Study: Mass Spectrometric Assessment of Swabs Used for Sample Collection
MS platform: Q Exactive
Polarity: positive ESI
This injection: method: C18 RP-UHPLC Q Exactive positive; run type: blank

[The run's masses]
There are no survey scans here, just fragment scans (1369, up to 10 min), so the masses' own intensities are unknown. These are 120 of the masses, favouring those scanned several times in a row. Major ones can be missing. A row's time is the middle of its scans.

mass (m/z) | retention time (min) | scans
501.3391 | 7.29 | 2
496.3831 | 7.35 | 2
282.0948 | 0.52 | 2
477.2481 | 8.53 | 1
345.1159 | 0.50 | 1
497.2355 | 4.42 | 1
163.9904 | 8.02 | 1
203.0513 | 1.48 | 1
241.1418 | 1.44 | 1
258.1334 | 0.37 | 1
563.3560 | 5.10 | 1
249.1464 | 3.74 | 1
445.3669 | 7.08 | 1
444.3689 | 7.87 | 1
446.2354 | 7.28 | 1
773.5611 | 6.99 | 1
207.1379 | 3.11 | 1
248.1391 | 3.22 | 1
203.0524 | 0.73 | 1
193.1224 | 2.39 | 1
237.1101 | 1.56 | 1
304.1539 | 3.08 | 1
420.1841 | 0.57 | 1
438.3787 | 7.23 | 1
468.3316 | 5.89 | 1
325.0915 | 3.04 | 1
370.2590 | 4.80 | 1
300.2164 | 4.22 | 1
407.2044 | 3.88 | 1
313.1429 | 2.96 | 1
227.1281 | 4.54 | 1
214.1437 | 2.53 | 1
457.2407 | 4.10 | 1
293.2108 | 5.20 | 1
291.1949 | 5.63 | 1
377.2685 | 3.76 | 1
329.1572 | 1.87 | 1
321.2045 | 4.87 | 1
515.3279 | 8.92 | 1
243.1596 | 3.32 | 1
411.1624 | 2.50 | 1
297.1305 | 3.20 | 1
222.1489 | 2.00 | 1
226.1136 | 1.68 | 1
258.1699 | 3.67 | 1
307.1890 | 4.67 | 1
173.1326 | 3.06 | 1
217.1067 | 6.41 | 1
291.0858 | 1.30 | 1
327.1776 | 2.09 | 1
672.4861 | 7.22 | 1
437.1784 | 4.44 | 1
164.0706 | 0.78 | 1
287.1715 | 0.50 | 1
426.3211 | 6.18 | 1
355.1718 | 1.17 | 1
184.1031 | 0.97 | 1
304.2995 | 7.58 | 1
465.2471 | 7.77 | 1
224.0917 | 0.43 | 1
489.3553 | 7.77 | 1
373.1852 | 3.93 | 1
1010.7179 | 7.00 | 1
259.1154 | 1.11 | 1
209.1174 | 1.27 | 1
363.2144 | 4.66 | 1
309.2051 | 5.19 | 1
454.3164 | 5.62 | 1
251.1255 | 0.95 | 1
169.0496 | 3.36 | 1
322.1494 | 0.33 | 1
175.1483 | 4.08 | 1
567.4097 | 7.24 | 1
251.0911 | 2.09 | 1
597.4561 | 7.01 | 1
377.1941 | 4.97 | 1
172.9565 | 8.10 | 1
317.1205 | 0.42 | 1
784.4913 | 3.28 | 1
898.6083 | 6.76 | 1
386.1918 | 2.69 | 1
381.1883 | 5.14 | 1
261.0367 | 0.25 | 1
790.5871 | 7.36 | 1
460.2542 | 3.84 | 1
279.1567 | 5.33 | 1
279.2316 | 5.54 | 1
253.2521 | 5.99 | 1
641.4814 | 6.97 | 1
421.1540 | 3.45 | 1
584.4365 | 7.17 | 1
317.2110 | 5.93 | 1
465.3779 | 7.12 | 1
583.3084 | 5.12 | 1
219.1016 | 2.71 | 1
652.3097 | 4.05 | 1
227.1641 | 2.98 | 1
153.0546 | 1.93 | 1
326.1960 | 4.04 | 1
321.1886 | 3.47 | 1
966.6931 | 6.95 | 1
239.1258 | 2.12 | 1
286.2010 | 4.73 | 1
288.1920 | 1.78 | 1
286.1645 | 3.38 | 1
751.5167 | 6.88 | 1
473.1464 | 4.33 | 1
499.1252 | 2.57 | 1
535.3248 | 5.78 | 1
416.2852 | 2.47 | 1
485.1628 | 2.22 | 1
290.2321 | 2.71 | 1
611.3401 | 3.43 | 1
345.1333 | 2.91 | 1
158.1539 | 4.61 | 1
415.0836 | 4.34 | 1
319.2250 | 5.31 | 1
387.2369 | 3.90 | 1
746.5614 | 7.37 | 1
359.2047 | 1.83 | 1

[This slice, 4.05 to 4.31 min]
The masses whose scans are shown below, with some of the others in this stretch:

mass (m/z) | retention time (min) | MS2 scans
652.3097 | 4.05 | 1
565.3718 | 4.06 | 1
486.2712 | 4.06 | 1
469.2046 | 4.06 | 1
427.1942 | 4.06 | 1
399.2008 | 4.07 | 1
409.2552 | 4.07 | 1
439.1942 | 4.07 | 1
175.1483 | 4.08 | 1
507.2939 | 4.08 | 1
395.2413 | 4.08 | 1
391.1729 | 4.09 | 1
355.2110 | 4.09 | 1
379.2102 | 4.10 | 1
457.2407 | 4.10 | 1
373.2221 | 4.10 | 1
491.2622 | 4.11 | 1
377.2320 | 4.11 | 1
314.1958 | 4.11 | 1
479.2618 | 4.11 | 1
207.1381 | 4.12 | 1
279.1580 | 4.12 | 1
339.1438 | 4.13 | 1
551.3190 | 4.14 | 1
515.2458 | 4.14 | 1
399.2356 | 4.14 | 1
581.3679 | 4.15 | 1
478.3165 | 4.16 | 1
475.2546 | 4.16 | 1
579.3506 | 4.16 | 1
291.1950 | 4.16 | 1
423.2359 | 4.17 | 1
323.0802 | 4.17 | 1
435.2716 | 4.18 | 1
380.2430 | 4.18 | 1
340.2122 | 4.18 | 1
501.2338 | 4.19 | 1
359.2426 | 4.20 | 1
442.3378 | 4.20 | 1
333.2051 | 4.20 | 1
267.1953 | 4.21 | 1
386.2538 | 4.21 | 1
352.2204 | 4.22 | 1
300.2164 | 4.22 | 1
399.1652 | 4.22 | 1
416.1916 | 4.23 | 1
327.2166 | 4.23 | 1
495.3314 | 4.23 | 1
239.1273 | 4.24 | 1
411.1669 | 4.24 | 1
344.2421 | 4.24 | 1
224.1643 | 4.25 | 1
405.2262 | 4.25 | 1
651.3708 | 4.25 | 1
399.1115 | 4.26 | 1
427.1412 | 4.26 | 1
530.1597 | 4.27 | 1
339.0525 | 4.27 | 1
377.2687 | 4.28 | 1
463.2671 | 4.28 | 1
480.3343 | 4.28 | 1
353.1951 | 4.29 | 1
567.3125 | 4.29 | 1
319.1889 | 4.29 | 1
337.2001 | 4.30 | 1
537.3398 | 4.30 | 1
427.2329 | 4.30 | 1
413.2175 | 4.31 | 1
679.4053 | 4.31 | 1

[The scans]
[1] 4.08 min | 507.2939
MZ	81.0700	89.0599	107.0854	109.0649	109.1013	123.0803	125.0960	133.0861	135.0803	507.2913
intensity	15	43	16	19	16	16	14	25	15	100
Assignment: By mass alone: 135.0803 C9H11O+, 133.0861 C6H13O3+, 125.0960 C8H13O+, 123.0803 C8H11O+, 109.1013 C8H13+, 109.0649 C7H9O+, 107.0854 C8H11+, 89.0599 C4H9O2+, 81.0700 C6H9+. Commonly read as 133.0861 (polyethylene glycol unit), 89.0599 (polyethylene glycol unit), though other structures fit. Ranked ion formulas (unconfirmed): C28H43O8+ 0.50.

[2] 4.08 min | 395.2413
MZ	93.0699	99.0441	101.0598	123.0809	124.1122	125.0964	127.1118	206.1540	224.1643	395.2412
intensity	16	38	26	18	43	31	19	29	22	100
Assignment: Ion C22H35O6+, likely [M+H]+ of C22H34O6; structure open.
Assigned peaks: 93.0699 C7H9+; 99.0441 C5H7O2+; 101.0598 C5H9O2+; 123.0809 C8H11O+; 125.0964 C8H13O+; 127.1118 C8H15O+; 395.2412 C22H35O6+ (precursor)

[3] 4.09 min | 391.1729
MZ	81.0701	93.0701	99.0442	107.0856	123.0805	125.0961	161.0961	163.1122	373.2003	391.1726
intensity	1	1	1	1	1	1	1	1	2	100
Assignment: Tentative composition C19H28NaO7+. A better scan would help confirm this.
Assigned peaks: 81.0701 C6H9+; 93.0701 C7H9+; 99.0442 C5H7O2+; 107.0856 C8H11+; 123.0805 C8H11O+; 125.0961 C8H13O+; 161.0961 C11H13O+; 163.1122 C11H15O+; 391.1726 C19H28NaO7+ (precursor)

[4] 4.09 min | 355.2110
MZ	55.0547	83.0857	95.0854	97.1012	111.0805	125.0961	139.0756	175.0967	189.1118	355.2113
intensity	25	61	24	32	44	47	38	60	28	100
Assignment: Tentative composition C19H31O6+.
Assigned peaks: 55.0547 C4H7+; 83.0857 C6H11+; 95.0854 C7H11+; 97.1012 C7H13+; 111.0805 C7H11O+; 125.0961 C8H13O+; 139.0756 C8H11O2+; 175.0967 C8H15O4+; 189.1118 C9H17O4+; 355.2113 C19H31O6+ (precursor)

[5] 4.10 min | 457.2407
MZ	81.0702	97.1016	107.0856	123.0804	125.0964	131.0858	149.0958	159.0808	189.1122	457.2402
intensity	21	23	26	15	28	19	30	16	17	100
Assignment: By mass alone: 149.0958 C10H13O+, 131.0858 C10H11+, 125.0964 C8H13O+, 123.0804 C8H11O+, 107.0856 C8H11+, 97.1016 C7H13+, 81.0702 C6H9+.

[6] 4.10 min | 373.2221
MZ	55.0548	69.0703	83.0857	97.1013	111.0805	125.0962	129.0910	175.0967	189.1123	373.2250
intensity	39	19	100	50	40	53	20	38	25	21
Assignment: Tentative composition C19H33O7+.
Assigned peaks: 55.0548 C4H7+; 69.0703 C5H9+; 83.0857 C6H11+; 97.1013 C7H13+; 111.0805 C7H11O+; 125.0962 C8H13O+; 129.0910 C7H13O2+; 175.0967 C8H15O4+; 189.1123 C9H17O4+; 373.2250 C19H33O7+ (precursor)

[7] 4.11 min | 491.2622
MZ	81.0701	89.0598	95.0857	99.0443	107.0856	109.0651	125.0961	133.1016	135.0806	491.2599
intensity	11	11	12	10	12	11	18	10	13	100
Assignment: Tentative composition C25H40NaO8+. A better scan would help confirm this.
Assigned peaks: 81.0701 C6H9+; 89.0598 C4H9O2+; 95.0857 C7H11+; 99.0443 C5H7O2+; 107.0856 C8H11+; 109.0651 C7H9O+; 125.0961 C8H13O+; 133.1016 C10H13+; 135.0806 C9H11O+; 491.2599 C25H40NaO8+ (precursor)

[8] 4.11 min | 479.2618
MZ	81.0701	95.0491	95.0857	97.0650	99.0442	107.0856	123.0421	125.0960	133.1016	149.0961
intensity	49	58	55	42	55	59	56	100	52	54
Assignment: By mass alone: 149.0961 C10H13O+, 133.1016 C10H13+, 125.0960 C8H13O+, 107.0856 C8H11+, 99.0442 C5H7O2+, 97.0650 C6H9O+, 95.0857 C7H11+, 95.0491 C6H7O+, 81.0701 C6H9+. Ranked ion formulas (unconfirmed): C24H40NaO8+ 0.11; C26H39O8+ 0.11.

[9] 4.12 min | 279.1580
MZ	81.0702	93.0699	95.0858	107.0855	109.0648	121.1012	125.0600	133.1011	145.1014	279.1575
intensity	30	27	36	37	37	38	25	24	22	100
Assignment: Precursor loses C6H10O4 to 133.1011. Ranked ion formulas (unconfirmed): C16H23O4+ 0.69. If C16H23O4+: assigned ions: 145.1014 C11H13+, 133.1011 C10H13+, 125.0600 C7H9O2+, 121.1012 C9H13+, 109.0648 C7H9O+, 107.0855 C8H11+, 95.0858 C7H11+, 93.0699 C7H9+, 81.0702 C6H9+. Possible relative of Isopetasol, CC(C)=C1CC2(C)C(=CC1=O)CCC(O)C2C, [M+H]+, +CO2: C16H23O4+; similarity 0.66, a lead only.

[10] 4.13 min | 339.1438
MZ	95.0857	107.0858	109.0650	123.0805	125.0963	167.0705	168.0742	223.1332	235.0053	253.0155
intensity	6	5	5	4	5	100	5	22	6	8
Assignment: Ranked ion formulas (unconfirmed): C17H23O7+ 0.70. The first would be C17H22O7 as [M+H]+. If C17H23O7+: fragment formulas: 223.1332 C13H19O3+, 167.0705 C9H11O3+, 125.0963 C8H13O+, 109.0650 C7H9O+, 107.0858 C8H11+, 95.0857 C7H11+.

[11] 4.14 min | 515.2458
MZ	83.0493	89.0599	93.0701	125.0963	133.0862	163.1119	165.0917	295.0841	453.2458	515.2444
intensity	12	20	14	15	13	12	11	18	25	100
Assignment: By mass alone: 165.0917 C10H13O2+, 163.1119 C11H15O+, 133.0862 C6H13O3+, 125.0963 C8H13O+, 93.0701 C7H9+, 89.0599 C4H9O2+, 83.0493 C5H7O+. Commonly read as 133.0862 (polyethylene glycol unit), 89.0599 (polyethylene glycol unit), though other structures fit.

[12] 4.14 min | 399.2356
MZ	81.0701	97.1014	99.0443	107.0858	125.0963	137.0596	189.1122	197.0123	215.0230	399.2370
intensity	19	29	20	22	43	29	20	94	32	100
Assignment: Tentative composition C19H36NaO7+.
Assigned peaks: 81.0701 C6H9+; 97.1014 C7H13+; 99.0443 C5H7O2+; 107.0858 C8H11+; 125.0963 C8H13O+; 137.0596 C8H9O2+; 189.1122 C9H17O4+; 399.2370 C19H36NaO7+ (precursor)

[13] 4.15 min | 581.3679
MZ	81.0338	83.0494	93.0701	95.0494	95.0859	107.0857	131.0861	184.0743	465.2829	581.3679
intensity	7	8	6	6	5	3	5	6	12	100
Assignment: By mass alone: 131.0861 C10H11+, 107.0857 C8H11+, 95.0859 C7H11+, 95.0494 C6H7O+, 93.0701 C7H9+, 83.0494 C5H7O+, 81.0338 C5H5O+.

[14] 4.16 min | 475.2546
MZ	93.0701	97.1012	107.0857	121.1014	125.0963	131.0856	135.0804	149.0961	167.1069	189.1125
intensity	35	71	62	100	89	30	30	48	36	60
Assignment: By mass alone: 167.1069 C10H15O2+, 149.0961 C10H13O+, 135.0804 C9H11O+, 131.0856 C10H11+, 125.0963 C8H13O+, 121.1014 C9H13+, 107.0857 C8H11+, 97.1012 C7H13+, 93.0701 C7H9+. Ranked ion formulas (unconfirmed): C23H39O10+ 0.36.

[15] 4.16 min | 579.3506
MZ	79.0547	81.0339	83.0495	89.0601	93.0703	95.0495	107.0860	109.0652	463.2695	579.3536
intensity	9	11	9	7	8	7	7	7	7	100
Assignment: Tentative composition C32H51O9+. A better scan would help confirm this.
Assigned peaks: 79.0547 C6H7+; 81.0339 C5H5O+; 83.0495 C5H7O+; 93.0703 C7H9+; 95.0495 C6H7O+; 107.0860 C8H11+; 109.0652 C7H9O+; 463.2695 C26H39O7+; 579.3536 C32H51O9+ (precursor)

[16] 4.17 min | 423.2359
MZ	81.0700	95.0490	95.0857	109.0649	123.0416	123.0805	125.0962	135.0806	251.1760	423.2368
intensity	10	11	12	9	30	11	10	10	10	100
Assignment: By mass alone: 135.0806 C9H11O+, 125.0962 C8H13O+, 123.0805 C8H11O+, 109.0649 C7H9O+, 95.0857 C7H11+, 95.0490 C6H7O+, 81.0700 C6H9+.

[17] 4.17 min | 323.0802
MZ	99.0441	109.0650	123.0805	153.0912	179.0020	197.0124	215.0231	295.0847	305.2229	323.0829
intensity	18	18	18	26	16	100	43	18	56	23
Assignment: Likely metal adduct ion. A better scan would help confirm this.

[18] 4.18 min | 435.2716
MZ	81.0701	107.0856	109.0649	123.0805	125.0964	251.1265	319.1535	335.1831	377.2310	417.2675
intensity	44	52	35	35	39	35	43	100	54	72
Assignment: By mass alone: 125.0964 C8H13O+, 123.0805 C8H11O+, 109.0649 C7H9O+, 107.0856 C8H11+, 81.0701 C6H9+.

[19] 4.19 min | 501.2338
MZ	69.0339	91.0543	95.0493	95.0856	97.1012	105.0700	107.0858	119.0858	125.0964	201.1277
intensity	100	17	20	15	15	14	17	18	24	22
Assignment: By mass alone: 125.0964 C8H13O+, 119.0858 C9H11+, 107.0858 C8H11+, 105.0700 C8H9+, 97.1012 C7H13+, 95.0856 C7H11+, 95.0493 C6H7O+, 91.0543 C7H7+, 69.0339 C4H5O+. Commonly read as 91.0543 (benzyl or tropylium), though other structures fit. Ranked ion formulas (unconfirmed): C24H37O11+ 0.42. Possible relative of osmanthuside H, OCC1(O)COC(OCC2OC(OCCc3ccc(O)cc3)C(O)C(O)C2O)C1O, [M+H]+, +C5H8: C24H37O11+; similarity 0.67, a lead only.

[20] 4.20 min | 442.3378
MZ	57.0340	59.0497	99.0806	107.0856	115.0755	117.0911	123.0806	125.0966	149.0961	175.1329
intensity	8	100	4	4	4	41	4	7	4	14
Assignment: [M+NH4]+ of C21H44O8, probably PPG (7), CC(O)COC(C)COC(C)COC(C)COC(C)COC(C)COC(C)CO. Likely class: Organooxygen compounds.
Assigned peaks: 57.0340 C3H5O+; 59.0497 C3H7O+; 115.0755 C6H11O2+; 117.0911 C6H13O2+; 125.0966 C8H13O+; 175.1329 C9H19O3+
Candidates for C21H44O8 [M+NH4]+, with the chance of each: PPG (7), CC(O)COC(C)COC(C)COC(C)COC(C)COC(C)COC(C)CO 0.82; CC(O)COCC(C)OCC(C)OCC(C)OCC(C)OCC(C)OCC(C)O 0.03; something else 0.15

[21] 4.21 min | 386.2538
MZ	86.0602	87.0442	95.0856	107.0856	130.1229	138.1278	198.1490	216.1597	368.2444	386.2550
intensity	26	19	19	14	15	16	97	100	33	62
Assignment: Composition C20H36NO6+; not identified further. A better scan would help confirm this.
Assigned peaks: 87.0442 C4H7O2+; 95.0856 C7H11+; 107.0856 C8H11+; 198.1490 C11H20NO2+; 216.1597 C11H22NO3+; 368.2444 C20H34NO5+ (loss of H2O); 386.2550 C20H36NO6+ (precursor)

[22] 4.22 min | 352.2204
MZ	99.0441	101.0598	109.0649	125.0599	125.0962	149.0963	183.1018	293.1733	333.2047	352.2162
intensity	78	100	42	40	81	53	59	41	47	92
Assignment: By mass alone: 149.0963 C10H13O+, 125.0962 C8H13O+, 125.0599 C7H9O2+, 109.0649 C7H9O+, 101.0598 C5H9O2+, 99.0441 C5H7O2+. Ranked ion formulas (unconfirmed): C16H31N3NaO4+ 0.15.

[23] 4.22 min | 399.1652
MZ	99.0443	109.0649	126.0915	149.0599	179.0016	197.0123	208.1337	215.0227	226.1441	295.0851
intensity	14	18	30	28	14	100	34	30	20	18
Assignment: Composition C19H27O9+; not identified further. A better scan would help confirm this. Much of the strong signal is not assigned to this ion.

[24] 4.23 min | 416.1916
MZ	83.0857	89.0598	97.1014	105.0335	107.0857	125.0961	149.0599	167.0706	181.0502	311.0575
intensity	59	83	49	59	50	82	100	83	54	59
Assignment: Composition C19H30NO9+; not identified further. Likely class: Benzene and substituted derivatives. A better scan would help confirm this.
Assigned peaks: 83.0857 C6H11+; 89.0598 C4H9O2+; 97.1014 C7H13+; 105.0335 C7H5O+; 107.0857 C8H11+; 125.0961 C8H13O+; 149.0599 C9H9O2+; 167.0706 C9H11O3+; 181.0502 C9H9O4+

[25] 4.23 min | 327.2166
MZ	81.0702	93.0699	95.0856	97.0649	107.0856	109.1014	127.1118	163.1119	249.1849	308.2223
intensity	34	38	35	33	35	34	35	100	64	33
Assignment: Ion C18H31O5+, likely [M+H]+ of C18H30O5; structure open.
Assigned peaks: 81.0702 C6H9+; 93.0699 C7H9+; 95.0856 C7H11+; 97.0649 C6H9O+; 107.0856 C8H11+; 109.1014 C8H13+; 127.1118 C8H15O+; 163.1119 C11H15O+; 249.1849 C16H25O2+ (loss of C2H6O3)

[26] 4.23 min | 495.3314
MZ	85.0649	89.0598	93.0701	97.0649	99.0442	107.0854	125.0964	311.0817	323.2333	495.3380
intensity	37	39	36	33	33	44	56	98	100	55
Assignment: By mass alone: 125.0964 C8H13O+, 107.0854 C8H11+, 99.0442 C5H7O2+, 97.0649 C6H9O+, 93.0701 C7H9+, 89.0598 C4H9O2+, 85.0649 C5H9O+. Commonly read as 89.0598 (polyethylene glycol unit), though other structures fit.

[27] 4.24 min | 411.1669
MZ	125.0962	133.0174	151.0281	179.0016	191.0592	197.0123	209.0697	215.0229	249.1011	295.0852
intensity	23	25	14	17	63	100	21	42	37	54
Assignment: By mass alone: 125.0962 C8H13O+.

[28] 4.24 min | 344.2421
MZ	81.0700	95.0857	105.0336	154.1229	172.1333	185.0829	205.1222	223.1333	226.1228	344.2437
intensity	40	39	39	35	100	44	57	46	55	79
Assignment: Elutes with scan 25, and together they fit one molecule, C18H30O5, as [M+H]+ there and [M+NH4]+ here. That would make the ion C18H34NO5+.
Assigned peaks: 81.0700 C6H9+; 95.0857 C7H11+; 105.0336 C7H5O+; 154.1229 C9H16NO+; 172.1333 C9H18NO2+; 344.2437 C18H34NO5+ (precursor)

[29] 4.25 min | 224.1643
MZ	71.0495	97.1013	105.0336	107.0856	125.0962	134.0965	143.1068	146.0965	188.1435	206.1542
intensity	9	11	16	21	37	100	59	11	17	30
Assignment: Composition C13H22NO2+; not identified further.
Assigned peaks: 71.0495 C4H7O+; 97.1013 C7H13+; 105.0336 C7H5O+; 107.0856 C8H11+; 125.0962 C8H13O+ (loss of C5H9NO); 134.0965 C9H12N+ (loss of C4H10O2); 143.1068 C8H15O2+ (loss of C5H7N); 146.0965 C10H12N+; 188.1435 C13H18N+ (loss of 2 H2O); 206.1542 C13H20NO+ (loss of H2O)

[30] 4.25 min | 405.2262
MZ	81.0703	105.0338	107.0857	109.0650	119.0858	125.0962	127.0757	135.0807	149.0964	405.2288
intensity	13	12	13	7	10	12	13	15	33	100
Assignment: Tentative composition C23H33O6+.
Assigned peaks: 81.0703 C6H9+; 105.0338 C7H5O+; 107.0857 C8H11+; 109.0650 C7H9O+; 119.0858 C9H11+; 125.0962 C8H13O+; 127.0757 C7H11O2+; 135.0807 C9H11O+; 149.0964 C10H13O+; 405.2288 C23H33O6+ (precursor)

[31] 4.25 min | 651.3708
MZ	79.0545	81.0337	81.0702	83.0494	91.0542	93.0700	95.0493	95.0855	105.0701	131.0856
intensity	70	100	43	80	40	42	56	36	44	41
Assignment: By mass alone: 131.0856 C10H11+, 105.0701 C8H9+, 95.0855 C7H11+, 95.0493 C6H7O+, 93.0700 C7H9+, 91.0542 C7H7+, 83.0494 C5H7O+, 81.0702 C6H9+, 81.0337 C5H5O+, 79.0545 C6H7+. Commonly read as 91.0542 (benzyl or tropylium), though other structures fit. Ranked ion formulas (unconfirmed): C33H56NaO11+ 0.13.

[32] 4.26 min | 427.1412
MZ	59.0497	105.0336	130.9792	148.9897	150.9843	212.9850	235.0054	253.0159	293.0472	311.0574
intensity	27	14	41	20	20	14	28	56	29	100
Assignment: By mass alone: 59.0497 C3H7O+.

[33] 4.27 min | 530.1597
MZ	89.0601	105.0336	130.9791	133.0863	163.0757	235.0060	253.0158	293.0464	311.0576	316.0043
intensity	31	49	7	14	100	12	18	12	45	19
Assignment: By mass alone: 133.0863 C6H13O3+, 89.0601 C4H9O2+. Commonly read as 89.0601 (polyethylene glycol unit), though other structures fit.

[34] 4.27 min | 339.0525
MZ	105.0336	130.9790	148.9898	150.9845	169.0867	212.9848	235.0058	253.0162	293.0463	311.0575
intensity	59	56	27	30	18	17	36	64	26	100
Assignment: Reads as iron adduct ion (FeC14H19O6+).

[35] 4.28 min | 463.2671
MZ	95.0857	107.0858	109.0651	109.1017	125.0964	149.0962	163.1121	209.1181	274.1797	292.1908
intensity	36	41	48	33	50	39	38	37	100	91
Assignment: Elutes with scan 20, and the two masses fit one molecule, C21H44O8, as [M+NH4]+ there and [M+K]+ here. From this scan alone: By mass alone: 163.1121 C11H15O+, 149.0962 C10H13O+, 125.0964 C8H13O+, 109.1017 C8H13+, 109.0651 C7H9O+, 107.0858 C8H11+, 95.0857 C7H11+.

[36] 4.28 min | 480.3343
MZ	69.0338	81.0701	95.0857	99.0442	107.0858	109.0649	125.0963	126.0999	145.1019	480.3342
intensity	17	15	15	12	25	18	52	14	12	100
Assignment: By mass alone: 125.0963 C8H13O+, 109.0649 C7H9O+, 107.0858 C8H11+, 99.0442 C5H7O2+, 95.0857 C7H11+, 81.0701 C6H9+, 69.0338 C4H5O+. Ranked ion formulas (unconfirmed): C26H47N3O3P+ 0.09.

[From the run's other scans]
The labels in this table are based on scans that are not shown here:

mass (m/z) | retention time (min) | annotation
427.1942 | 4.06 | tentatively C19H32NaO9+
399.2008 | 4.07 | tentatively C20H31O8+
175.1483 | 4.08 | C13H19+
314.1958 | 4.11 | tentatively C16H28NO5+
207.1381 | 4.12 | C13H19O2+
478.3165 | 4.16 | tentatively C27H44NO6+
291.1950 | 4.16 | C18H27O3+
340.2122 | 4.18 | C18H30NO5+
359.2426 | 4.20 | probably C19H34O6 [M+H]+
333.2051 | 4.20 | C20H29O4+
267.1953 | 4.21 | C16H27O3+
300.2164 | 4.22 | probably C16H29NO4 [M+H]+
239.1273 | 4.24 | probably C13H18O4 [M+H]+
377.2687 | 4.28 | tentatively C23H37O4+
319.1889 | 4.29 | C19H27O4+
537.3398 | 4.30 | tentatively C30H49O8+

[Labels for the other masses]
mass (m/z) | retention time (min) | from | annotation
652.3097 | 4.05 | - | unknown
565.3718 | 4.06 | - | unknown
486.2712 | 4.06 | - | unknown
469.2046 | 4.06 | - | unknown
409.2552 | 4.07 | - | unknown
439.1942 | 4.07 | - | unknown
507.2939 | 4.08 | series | likely an ethoxylated polymer, in a series 44.026 Da apart in neutral mass
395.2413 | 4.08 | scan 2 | probably C22H34O6 [M+H]+
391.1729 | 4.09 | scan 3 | tentatively C19H28NaO7+
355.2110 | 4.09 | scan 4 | tentatively C19H31O6+
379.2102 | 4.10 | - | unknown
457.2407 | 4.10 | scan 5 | unknown
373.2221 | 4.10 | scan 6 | tentatively C19H33O7+
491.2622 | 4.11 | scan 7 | tentatively C25H40NaO8+
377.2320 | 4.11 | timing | probably [M+H-H2O]+ of the molecule that gives 395.2413 (C22H34O6)
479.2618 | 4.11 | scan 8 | unknown
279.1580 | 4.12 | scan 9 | unknown
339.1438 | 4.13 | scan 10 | unknown
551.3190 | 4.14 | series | likely an ethoxylated polymer, in a series 44.026 Da apart in neutral mass
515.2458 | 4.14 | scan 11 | unknown
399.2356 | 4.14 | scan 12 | tentatively C19H36NaO7+
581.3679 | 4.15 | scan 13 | unknown
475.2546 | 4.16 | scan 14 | unknown
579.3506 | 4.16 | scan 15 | tentatively C32H51O9+
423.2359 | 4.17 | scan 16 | unknown
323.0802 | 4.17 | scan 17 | probably a metal adduct ion
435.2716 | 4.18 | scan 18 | unknown
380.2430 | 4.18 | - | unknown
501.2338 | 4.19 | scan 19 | unknown
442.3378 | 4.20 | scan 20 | likely PPG (7), C21H44O8 [M+NH4]+, usually a lab contaminant
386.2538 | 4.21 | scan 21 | probably C20H36NO6+
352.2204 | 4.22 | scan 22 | unknown
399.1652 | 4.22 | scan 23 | probably C19H27O9+ (the spectrum may be mixed)
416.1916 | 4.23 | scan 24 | probably C19H30NO9+
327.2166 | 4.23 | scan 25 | probably C18H30O5 [M+H]+
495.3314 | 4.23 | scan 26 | unknown
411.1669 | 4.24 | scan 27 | unknown
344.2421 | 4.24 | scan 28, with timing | probably [M+NH4]+ of the molecule that gives 327.2166 (C18H30O5)
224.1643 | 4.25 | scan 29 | C13H22NO2+
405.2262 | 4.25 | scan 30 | tentatively C23H33O6+
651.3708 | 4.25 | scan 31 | unknown
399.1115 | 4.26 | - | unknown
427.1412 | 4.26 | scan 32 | unknown
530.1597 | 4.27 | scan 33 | unknown
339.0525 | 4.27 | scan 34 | probably an iron adduct ion
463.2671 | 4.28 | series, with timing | probably [M+K]+ of the molecule that gives 442.3378 (likely PPG (7)), usually a lab contaminant
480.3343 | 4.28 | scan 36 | unknown
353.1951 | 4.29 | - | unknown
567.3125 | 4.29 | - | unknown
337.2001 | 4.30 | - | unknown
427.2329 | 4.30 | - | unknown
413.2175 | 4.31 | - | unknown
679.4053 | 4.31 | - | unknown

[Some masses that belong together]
- At 4.08 min, 2 masses probably come from one molecule, C22H34O6: 395.2413 [M+H]+ and 377.2320 [M+H-H2O]+.
- At 4.20 min, 2 masses probably come from one molecule, likely PPG (7) (C21H44O8), usually a lab contaminant: 442.3378 [M+NH4]+ and 463.2671 [M+K]+.
- At 4.23 min, 2 masses probably come from one molecule, C18H30O5: 327.2166 [M+H]+ and 344.2421 [M+NH4]+.